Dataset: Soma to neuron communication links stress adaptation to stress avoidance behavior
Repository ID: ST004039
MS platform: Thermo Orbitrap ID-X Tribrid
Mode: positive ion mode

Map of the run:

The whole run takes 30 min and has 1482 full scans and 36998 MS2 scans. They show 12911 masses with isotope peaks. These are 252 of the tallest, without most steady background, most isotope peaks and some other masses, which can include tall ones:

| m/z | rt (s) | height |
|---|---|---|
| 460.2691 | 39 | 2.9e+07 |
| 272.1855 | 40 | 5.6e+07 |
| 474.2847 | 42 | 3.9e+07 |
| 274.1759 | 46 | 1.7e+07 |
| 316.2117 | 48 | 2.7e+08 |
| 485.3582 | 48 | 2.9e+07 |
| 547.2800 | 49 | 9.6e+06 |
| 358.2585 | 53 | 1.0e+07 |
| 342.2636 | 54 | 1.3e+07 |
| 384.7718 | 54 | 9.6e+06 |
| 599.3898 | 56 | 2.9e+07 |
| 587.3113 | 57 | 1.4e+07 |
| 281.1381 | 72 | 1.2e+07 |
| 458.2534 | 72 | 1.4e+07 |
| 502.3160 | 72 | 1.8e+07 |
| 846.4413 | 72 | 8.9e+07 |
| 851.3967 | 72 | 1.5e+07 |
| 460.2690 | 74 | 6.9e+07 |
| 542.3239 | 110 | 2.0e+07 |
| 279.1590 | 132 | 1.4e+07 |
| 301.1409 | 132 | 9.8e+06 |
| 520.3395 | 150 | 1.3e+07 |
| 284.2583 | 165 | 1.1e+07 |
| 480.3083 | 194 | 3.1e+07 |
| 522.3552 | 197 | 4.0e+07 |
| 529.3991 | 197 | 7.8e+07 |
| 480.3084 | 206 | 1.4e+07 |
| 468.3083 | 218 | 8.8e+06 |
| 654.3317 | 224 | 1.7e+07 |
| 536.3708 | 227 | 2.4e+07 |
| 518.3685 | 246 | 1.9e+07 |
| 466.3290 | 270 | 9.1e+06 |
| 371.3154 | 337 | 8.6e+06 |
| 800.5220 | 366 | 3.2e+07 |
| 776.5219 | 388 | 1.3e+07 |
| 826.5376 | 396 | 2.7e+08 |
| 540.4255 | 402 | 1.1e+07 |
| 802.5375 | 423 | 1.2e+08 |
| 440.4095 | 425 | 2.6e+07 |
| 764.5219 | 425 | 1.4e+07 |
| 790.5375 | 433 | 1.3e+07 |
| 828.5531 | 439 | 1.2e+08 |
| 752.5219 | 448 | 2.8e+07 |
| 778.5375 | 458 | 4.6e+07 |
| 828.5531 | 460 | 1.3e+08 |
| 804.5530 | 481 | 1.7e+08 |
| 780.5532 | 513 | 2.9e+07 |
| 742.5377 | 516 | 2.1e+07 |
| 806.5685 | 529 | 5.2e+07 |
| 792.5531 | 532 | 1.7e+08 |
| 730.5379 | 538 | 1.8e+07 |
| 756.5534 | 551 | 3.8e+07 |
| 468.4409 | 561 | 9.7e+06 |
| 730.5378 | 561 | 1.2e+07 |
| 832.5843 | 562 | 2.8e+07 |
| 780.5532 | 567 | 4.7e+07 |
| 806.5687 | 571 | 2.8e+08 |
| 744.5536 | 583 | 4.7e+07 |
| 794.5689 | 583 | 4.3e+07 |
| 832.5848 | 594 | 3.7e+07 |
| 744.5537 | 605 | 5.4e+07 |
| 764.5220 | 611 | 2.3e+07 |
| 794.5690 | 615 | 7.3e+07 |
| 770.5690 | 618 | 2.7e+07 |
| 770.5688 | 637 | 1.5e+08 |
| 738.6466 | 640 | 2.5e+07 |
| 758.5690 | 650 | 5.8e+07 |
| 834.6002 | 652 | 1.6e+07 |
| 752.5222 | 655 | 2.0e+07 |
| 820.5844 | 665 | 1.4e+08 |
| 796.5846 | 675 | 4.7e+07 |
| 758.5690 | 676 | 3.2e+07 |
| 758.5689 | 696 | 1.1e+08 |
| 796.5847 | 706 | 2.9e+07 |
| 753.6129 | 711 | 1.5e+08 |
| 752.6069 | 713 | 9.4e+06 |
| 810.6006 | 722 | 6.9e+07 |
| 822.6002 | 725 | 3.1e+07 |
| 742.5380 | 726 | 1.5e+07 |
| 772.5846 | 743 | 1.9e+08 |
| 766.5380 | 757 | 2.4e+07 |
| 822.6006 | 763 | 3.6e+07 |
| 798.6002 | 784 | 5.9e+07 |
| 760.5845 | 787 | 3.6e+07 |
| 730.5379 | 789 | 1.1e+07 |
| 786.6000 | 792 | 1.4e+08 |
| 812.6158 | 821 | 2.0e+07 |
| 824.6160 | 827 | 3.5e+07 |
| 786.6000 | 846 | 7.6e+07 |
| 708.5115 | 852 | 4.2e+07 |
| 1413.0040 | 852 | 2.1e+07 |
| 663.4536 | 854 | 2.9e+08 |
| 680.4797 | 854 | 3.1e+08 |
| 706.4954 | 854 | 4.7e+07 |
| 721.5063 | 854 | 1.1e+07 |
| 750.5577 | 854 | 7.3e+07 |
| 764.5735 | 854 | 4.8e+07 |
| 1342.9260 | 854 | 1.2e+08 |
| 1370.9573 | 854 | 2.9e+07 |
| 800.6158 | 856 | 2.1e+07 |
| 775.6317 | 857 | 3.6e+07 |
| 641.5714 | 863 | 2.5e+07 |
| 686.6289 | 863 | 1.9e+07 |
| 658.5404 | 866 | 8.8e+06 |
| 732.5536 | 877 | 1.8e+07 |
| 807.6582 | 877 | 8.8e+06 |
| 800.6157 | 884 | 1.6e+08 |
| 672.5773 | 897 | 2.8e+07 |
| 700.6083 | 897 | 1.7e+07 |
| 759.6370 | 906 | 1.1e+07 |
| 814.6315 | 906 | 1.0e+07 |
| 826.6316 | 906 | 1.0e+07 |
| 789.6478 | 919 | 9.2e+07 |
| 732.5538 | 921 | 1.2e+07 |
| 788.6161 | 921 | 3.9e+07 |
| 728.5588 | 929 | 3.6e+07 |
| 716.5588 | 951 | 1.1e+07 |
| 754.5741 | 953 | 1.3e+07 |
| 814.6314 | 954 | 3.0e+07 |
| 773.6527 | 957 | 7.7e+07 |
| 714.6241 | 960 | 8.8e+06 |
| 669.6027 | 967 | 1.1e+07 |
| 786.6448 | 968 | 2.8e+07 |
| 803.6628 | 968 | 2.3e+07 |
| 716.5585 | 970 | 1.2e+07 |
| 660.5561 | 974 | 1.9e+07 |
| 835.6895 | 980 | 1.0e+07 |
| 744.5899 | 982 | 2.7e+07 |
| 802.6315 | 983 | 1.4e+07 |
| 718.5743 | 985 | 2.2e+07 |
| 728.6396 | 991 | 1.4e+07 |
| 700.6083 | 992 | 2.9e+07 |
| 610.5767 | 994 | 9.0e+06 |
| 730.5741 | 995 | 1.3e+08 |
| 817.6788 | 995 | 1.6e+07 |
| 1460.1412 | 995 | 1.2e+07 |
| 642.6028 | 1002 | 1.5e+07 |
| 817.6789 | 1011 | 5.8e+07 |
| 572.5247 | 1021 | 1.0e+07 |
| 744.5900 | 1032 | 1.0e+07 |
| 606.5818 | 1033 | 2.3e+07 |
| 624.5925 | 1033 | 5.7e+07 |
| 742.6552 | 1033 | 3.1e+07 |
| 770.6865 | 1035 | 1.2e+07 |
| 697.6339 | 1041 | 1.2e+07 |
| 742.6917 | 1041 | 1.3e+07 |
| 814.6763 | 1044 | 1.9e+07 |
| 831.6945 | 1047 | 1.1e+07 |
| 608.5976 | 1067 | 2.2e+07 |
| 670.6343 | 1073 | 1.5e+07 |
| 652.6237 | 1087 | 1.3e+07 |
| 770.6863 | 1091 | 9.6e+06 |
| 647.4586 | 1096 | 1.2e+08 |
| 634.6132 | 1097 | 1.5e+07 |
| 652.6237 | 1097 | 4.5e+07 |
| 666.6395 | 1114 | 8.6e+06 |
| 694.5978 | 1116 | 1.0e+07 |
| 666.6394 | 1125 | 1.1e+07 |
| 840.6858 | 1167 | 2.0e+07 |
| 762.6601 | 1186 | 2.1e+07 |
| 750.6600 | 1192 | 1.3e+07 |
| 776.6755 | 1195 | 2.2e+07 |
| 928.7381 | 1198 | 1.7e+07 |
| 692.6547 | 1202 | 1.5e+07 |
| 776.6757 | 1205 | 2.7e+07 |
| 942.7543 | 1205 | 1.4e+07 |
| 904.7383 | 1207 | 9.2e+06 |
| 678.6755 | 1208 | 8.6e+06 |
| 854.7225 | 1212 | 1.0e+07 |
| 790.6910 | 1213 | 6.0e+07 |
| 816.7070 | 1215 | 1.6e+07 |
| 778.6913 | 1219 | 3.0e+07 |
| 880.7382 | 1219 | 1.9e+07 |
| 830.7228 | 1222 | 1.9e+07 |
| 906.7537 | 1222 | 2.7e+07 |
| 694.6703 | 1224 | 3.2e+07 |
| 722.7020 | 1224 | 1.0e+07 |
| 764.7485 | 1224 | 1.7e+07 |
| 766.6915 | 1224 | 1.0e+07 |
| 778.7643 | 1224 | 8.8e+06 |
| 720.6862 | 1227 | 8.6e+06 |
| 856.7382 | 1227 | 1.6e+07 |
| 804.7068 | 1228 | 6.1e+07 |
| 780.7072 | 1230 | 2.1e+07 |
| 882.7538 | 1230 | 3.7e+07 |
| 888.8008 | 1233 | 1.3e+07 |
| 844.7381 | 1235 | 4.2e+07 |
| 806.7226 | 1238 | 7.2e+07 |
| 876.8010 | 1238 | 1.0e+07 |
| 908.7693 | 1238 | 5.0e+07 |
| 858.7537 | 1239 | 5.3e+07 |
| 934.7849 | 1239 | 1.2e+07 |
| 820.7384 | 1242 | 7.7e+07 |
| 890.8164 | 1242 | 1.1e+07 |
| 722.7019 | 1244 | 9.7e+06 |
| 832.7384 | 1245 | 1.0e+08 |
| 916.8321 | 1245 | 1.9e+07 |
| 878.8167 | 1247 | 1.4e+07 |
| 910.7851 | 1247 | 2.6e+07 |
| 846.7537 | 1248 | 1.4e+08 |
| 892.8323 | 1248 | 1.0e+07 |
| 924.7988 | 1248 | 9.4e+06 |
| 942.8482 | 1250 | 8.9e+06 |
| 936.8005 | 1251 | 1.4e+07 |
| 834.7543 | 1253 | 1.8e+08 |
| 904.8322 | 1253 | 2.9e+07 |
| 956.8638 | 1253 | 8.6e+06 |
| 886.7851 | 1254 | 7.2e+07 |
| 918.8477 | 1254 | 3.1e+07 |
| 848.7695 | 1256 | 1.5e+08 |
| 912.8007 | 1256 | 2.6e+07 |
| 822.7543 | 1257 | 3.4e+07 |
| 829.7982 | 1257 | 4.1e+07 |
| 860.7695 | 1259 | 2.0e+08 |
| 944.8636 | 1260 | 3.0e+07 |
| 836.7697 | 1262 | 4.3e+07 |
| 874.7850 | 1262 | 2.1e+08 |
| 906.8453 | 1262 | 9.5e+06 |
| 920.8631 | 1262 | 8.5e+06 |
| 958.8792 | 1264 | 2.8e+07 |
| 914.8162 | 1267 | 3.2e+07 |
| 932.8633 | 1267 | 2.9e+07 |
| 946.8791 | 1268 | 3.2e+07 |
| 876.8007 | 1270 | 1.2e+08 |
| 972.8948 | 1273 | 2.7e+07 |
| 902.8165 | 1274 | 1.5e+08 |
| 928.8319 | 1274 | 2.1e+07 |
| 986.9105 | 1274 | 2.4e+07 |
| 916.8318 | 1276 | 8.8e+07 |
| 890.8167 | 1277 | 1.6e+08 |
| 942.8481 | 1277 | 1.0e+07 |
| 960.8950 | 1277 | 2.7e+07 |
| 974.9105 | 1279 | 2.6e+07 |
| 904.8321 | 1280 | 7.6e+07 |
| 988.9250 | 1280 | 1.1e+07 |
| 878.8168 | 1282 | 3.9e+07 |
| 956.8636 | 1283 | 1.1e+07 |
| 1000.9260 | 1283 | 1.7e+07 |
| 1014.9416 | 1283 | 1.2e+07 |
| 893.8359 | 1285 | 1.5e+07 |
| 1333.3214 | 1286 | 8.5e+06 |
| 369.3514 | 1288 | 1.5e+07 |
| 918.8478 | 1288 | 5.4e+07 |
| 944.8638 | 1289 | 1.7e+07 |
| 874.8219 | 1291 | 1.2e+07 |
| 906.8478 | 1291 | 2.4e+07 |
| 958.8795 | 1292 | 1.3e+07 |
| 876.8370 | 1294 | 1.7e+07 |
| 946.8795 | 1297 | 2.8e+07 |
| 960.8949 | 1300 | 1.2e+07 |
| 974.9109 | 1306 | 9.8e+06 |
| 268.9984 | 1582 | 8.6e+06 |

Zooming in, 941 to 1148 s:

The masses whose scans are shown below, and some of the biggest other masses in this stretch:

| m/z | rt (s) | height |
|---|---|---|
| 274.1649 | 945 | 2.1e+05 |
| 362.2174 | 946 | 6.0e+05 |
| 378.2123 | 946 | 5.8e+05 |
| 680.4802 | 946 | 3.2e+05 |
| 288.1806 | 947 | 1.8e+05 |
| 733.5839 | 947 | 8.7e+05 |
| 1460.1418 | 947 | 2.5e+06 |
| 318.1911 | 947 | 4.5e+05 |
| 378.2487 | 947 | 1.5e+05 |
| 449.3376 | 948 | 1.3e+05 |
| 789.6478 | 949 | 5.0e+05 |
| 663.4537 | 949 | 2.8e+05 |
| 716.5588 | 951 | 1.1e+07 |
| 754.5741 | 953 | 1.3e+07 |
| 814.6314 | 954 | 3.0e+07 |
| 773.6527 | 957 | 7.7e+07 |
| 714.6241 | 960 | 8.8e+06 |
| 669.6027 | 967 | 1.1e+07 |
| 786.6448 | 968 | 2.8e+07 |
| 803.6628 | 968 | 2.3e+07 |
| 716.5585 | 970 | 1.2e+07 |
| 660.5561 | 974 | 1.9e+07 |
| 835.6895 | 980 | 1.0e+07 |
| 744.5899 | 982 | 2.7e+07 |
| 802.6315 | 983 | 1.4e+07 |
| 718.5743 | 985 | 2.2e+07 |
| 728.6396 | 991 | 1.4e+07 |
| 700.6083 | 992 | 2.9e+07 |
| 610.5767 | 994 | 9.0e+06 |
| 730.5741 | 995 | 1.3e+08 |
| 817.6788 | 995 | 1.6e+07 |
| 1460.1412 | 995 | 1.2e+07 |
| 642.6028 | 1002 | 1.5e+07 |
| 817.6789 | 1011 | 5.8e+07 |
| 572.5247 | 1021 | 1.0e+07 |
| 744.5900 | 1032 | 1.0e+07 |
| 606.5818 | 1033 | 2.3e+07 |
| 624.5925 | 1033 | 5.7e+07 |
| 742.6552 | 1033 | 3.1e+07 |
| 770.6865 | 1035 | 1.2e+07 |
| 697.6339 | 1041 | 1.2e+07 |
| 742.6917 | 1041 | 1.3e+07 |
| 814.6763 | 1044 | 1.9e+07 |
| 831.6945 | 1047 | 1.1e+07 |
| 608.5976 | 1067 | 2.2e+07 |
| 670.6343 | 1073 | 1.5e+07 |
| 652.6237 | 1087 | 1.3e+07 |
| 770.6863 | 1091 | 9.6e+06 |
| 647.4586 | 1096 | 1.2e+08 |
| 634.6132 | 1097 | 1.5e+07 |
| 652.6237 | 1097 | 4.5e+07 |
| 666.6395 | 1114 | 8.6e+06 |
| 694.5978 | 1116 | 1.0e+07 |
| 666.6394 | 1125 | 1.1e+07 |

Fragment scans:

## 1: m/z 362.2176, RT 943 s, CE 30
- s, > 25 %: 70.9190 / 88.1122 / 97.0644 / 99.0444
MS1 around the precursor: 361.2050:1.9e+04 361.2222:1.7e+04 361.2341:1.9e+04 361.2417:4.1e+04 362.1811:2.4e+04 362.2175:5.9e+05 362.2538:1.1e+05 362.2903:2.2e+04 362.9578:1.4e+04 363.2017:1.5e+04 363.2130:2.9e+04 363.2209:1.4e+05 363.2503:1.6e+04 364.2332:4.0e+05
Tentative composition C17H32NO7+. This scan alone may not settle the call. (p = 0.88).
Peak assignments:
99.0444 C5H7O2+
97.0644 C6H9O+

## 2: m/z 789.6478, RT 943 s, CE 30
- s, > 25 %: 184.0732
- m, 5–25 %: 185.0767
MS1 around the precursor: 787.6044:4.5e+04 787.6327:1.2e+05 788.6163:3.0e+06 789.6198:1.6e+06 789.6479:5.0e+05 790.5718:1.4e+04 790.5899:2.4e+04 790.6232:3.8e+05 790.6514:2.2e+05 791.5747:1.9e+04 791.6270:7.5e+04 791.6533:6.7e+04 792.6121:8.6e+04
Tentative composition C44H90N2O7P+. (p = 0.78) The spectrum may be mixed.
Peak assignments:
184.0732 C5H15NO4P+

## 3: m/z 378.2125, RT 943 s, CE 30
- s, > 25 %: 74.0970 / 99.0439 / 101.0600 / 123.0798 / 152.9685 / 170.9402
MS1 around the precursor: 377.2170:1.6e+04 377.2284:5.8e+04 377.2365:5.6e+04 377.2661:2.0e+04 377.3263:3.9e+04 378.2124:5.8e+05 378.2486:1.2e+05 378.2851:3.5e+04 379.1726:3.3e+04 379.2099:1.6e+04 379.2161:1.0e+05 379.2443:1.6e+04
Composition C17H32NO8+; not identified further. This scan alone may not settle the call. (p = 0.92).
Peak assignments:
123.0798 C8H11O+
101.0600 C5H9O2+
99.0439 C5H7O2+
74.0970 C4H12N+

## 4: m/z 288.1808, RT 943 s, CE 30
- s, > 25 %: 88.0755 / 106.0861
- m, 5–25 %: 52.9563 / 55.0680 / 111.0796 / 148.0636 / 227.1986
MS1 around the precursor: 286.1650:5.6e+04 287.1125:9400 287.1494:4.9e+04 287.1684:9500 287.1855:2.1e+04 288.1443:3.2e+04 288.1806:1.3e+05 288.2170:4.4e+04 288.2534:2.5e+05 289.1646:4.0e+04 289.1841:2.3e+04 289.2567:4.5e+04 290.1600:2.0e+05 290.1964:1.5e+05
Composition C14H26NO5+; not identified further. This scan alone may not settle the call. (p = 0.91) The spectrum may be mixed.
Peak assignments:
111.0796 C7H11O+
106.0861 C4H12NO2+
88.0755 C4H10NO+

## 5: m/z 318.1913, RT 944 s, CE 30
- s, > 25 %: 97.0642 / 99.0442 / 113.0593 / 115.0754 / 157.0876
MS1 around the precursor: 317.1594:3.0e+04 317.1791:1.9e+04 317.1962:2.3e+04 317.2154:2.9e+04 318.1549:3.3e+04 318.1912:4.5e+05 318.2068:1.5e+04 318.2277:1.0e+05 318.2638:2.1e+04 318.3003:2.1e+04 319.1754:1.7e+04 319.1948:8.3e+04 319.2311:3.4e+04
Composition C15H28NO6+; not identified further. This scan alone may not settle the call. (p = 0.97).
Peak assignments:
157.0876 C11H11N+•
115.0754 C6H11O2+
113.0593 C6H9O2+
99.0442 C5H7O2+
97.0642 C6H9O+

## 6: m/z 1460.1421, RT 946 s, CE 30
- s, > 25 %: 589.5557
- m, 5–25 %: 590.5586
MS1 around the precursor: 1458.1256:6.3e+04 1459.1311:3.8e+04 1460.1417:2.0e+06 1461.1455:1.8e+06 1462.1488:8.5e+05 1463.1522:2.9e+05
Composition C82H161N2O14P2+; not identified further. This ion alone may not settle the call. Much of the strong signal is not assigned to this ion.

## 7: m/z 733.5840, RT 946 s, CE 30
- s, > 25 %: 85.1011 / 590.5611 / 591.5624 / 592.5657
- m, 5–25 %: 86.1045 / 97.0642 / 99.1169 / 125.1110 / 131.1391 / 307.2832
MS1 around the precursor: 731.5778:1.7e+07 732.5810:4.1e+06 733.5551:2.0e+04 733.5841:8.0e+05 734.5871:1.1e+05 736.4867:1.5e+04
Tentative composition C40H82N2O7P+. This ion alone may not settle the call. (p = 0.82).
Peak assignments:
592.5657 C38H74NO3+
590.5611 C35H77NO3P+
99.1169 C7H15+
97.0642 C6H9O+
85.1011 C6H13+

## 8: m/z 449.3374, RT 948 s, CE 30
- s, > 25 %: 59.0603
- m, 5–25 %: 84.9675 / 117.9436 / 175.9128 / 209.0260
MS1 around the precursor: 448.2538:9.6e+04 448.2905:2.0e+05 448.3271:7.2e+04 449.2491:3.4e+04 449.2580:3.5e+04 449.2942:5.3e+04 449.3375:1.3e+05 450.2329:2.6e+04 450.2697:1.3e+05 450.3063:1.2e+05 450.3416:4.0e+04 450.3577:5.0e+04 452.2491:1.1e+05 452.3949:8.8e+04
Low-mass fragments fit 59.0603 C2H7N2+. Formula candidates: C26H45N2O4+, score 0.52. Top candidate: [M+H]+ of C26H44N2O4. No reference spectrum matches.

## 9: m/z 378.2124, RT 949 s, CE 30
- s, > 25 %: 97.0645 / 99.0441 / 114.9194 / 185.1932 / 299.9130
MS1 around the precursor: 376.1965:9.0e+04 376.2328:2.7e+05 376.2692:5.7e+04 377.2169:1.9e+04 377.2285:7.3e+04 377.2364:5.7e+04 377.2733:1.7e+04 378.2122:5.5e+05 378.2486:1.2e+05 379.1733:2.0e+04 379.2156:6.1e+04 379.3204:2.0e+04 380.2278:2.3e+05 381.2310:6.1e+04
Likely formula C17H28O8 ([M+NH4]+, ion C17H32NO8+). This scan alone may not settle the call. (p = 0.86).
Peak assignments:
99.0441 C5H7O2+
97.0645 C6H9O+
Chance of each structure for C17H28O8 [M+NH4]+:
C(OCC(COCC1CO1)(COCC1CO1)COCC1CO1)C1CO1 (34%)
CCC(=O)OCC(COC(=O)CC)(COC(=O)CC)COC(=O)CC (5%)
none of these (61%)

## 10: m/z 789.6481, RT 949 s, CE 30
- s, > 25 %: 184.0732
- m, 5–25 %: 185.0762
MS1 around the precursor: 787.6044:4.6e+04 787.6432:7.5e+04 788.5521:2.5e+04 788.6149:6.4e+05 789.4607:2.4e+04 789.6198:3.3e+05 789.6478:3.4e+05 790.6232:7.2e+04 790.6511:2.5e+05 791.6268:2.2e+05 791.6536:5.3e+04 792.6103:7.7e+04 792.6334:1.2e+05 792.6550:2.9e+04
Tentative composition C44H90N2O7P+. (p = 0.78) The spectrum may be mixed.
Peak assignments:
184.0732 C5H15NO4P+

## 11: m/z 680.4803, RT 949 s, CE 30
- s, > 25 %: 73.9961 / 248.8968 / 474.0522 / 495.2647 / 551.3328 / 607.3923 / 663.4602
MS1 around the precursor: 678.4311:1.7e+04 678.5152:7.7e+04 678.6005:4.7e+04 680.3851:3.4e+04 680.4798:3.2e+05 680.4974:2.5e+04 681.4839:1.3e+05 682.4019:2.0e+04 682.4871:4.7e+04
Tentative composition C42H67NO4P+. This scan alone may not settle the call.

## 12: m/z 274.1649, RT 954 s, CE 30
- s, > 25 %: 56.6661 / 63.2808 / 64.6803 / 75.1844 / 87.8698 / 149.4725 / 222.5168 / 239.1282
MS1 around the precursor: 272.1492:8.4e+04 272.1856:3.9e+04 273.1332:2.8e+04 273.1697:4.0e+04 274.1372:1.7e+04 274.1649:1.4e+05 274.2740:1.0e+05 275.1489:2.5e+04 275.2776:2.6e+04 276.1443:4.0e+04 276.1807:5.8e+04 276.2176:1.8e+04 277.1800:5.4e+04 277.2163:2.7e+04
Tentative composition C13H24NO5+. This scan alone may not settle the call. Much of the strong signal is not assigned to this ion.

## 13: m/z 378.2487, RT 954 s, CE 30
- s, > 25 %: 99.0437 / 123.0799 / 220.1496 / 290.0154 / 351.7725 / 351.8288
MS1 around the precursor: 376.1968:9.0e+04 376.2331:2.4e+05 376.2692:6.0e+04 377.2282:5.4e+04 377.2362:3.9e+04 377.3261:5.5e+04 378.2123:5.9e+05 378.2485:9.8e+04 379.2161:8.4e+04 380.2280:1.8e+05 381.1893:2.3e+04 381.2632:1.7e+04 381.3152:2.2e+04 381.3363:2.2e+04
Tentative composition C18H36NO7+. This scan alone may not settle the call. The spectrum may be mixed.

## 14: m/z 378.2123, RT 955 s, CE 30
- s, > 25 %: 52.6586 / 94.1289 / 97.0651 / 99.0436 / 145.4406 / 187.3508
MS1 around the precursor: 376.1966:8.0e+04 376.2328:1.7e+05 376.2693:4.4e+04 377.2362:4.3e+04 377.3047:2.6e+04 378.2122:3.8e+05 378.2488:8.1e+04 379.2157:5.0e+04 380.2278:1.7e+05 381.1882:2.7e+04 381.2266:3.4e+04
Composition C17H32NO8+; not identified further. This scan alone may not settle the call. Much of the strong signal is not assigned to this ion.

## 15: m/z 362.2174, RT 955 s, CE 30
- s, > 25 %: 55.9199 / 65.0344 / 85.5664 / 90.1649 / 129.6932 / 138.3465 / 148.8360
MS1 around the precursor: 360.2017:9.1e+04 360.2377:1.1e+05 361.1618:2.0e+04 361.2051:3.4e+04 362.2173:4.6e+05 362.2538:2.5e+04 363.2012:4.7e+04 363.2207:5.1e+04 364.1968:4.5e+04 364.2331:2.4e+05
Tentative composition C17H32NO7+. This scan alone may not settle the call. Much of the strong signal is not assigned to this ion.

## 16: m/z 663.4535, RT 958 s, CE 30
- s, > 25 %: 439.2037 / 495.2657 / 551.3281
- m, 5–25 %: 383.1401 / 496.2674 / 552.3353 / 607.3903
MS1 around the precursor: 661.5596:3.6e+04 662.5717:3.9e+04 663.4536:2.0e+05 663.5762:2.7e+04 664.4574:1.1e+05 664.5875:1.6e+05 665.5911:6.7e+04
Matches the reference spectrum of Tris(2,4-di-tert-butylphenyl)phosphate. Formula C42H63O4P, ion [M+H]+, structure CC(C)(C)c1ccc(OP(=O)(Oc2ccc(C(C)(C)C)cc2C(C)(C)C)Oc2ccc(C(C)(C)C)cc2C(C)(C)C)c(C(C)(C)C)c1. Stereochemistry is not determined.
Peak assignments:
607.3903 C38H56O4P+ (loss of C4H8)
551.3281 C34H48O4P+
495.2657 C30H40O4P+
439.2037 C26H32O4P+
383.1401 C22H24O4P+

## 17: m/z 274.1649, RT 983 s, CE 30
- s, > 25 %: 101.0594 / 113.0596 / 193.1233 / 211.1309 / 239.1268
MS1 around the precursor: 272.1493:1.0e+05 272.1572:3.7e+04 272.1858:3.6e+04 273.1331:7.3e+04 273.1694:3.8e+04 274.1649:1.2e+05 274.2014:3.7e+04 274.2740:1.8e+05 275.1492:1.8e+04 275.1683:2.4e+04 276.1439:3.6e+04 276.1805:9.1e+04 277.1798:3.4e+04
Likely formula C13H20O5 ([M+NH4]+, ion C13H24NO5+). (p = 0.94).
Peak assignments:
239.1268 C13H19O4+ (loss of H2O + NH3)
113.0596 C6H9O2+
101.0594 C5H9O2+

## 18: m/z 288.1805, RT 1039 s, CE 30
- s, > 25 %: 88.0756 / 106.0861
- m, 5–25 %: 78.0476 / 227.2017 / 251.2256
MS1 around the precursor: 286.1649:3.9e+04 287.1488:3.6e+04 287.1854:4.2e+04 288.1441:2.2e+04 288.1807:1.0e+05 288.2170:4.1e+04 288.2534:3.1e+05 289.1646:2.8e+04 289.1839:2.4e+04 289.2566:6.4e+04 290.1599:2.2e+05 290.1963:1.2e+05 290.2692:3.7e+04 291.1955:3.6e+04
Formula candidates: C14H26NO5+, score 0.53. Under C14H26NO5+: fragments: 106.0861 C4H12NO2+, 88.0756 C4H10NO+. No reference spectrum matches. The spectrum may be mixed.

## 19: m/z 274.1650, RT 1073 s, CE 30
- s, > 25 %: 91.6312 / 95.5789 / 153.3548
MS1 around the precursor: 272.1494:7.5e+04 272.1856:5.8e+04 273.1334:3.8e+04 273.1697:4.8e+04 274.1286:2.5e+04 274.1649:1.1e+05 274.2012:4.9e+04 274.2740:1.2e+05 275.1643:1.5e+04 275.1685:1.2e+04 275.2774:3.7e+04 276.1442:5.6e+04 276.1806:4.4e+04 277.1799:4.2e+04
Composition C13H24NO5+; not identified further. This scan alone may not settle the call. The spectrum may be mixed.

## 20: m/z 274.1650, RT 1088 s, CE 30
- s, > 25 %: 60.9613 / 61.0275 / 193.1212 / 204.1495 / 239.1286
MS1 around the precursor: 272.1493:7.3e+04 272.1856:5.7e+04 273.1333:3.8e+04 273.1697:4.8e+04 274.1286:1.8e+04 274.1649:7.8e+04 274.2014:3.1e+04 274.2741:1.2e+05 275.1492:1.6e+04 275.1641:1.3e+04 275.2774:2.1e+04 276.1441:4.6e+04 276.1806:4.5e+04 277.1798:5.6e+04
Composition C13H24NO5+; not identified further. This scan alone may not settle the call. The spectrum may be mixed.

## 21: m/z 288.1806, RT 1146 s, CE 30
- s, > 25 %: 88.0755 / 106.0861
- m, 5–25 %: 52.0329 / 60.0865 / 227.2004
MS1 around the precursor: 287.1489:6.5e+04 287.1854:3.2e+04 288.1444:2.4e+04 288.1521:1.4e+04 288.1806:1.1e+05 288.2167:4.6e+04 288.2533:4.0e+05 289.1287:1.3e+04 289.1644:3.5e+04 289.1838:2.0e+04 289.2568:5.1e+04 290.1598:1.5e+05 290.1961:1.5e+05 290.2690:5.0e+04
Formula candidates: C14H26NO5+, score 0.62. Under C14H26NO5+: assigned product ions: 106.0861 C4H12NO2+, 88.0755 C4H10NO+. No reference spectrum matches. The spectrum may be mixed.

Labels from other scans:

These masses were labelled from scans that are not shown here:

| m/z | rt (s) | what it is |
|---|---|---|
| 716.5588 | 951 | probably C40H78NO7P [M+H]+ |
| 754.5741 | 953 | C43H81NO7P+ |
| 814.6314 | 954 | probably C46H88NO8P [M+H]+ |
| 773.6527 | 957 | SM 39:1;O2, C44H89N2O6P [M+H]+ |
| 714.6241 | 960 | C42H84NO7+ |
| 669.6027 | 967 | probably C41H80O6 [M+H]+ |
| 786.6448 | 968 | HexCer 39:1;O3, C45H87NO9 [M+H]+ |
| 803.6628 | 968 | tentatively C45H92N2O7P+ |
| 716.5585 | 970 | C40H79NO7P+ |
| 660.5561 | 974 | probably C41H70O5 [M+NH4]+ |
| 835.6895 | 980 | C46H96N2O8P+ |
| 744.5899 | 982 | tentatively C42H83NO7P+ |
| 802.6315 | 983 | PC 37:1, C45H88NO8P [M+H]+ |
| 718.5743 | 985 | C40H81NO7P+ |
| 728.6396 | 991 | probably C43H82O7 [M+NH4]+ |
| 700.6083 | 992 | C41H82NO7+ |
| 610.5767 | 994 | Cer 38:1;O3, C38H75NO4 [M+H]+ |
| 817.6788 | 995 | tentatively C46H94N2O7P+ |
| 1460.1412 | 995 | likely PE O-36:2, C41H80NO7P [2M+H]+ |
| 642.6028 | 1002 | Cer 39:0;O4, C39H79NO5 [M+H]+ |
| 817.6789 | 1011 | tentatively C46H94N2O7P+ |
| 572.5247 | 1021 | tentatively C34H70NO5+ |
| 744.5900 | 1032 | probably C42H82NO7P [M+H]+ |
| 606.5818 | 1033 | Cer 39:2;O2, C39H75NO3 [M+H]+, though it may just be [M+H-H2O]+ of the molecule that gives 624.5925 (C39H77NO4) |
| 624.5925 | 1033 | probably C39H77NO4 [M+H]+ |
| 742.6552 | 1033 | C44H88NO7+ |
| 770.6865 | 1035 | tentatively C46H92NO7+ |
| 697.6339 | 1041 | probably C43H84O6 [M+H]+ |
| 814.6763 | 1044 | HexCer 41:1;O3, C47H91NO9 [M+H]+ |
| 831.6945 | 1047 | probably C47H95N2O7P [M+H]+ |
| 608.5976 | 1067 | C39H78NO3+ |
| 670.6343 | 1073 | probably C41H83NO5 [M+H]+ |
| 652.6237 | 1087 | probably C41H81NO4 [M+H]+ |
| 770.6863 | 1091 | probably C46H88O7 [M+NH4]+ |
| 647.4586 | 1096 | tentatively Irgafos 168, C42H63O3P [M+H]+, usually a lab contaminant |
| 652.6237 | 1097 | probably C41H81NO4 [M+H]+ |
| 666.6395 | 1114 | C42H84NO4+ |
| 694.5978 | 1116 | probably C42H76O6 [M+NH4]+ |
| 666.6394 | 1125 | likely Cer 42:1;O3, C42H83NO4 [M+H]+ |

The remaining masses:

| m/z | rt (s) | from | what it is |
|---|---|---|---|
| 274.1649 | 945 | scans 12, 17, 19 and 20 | probably C13H20O5 [M+NH4]+ |
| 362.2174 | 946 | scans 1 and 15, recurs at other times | tentatively C17H32NO7+ (perhaps background, or a peak's tail) |
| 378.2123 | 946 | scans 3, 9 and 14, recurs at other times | probably C17H28O8 [M+NH4]+ (perhaps background, or a peak's tail) |
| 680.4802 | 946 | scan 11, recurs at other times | tentatively C42H67NO4P+ (perhaps background, or a peak's tail) |
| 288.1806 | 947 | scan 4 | probably C14H26NO5+ (the spectrum may be mixed) |
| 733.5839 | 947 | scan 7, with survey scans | probably an isotope peak of 730.5744, and not the ion that its scan alone suggests |
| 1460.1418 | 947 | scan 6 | probably C82H161N2O14P2+ (the spectrum may be mixed) |
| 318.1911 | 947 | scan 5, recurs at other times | probably C15H28NO6+ (perhaps background, or a peak's tail) |
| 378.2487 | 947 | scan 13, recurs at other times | tentatively C18H36NO7+ (the spectrum may be mixed) (perhaps background, or a peak's tail) |
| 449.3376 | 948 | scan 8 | unknown |
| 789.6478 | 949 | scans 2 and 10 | tentatively C44H90N2O7P+ (the spectrum may be mixed) |
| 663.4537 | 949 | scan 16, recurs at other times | putatively Tris(2,4-di-tert-butylphenyl)phosphate, C42H63O4P [M+H]+, usually a lab contaminant (perhaps background, or a peak's tail) |
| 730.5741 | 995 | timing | probably [M+H]+ of the molecule that gives 1460.1412 (likely PE O-36:2) |
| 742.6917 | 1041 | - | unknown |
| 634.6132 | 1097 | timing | probably [M+H-H2O]+ of the molecule that gives 652.6237 (C41H81NO4) |

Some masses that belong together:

- At 995 s, 2 masses probably come from one molecule, likely PE O-36:2 (C41H80NO7P): 1460.1412 [2M+H]+ and 730.5741 [M+H]+.
- At 1097 s, 2 masses probably come from one molecule, C41H81NO4: 652.6237 [M+H]+ and 634.6132 [M+H-H2O]+.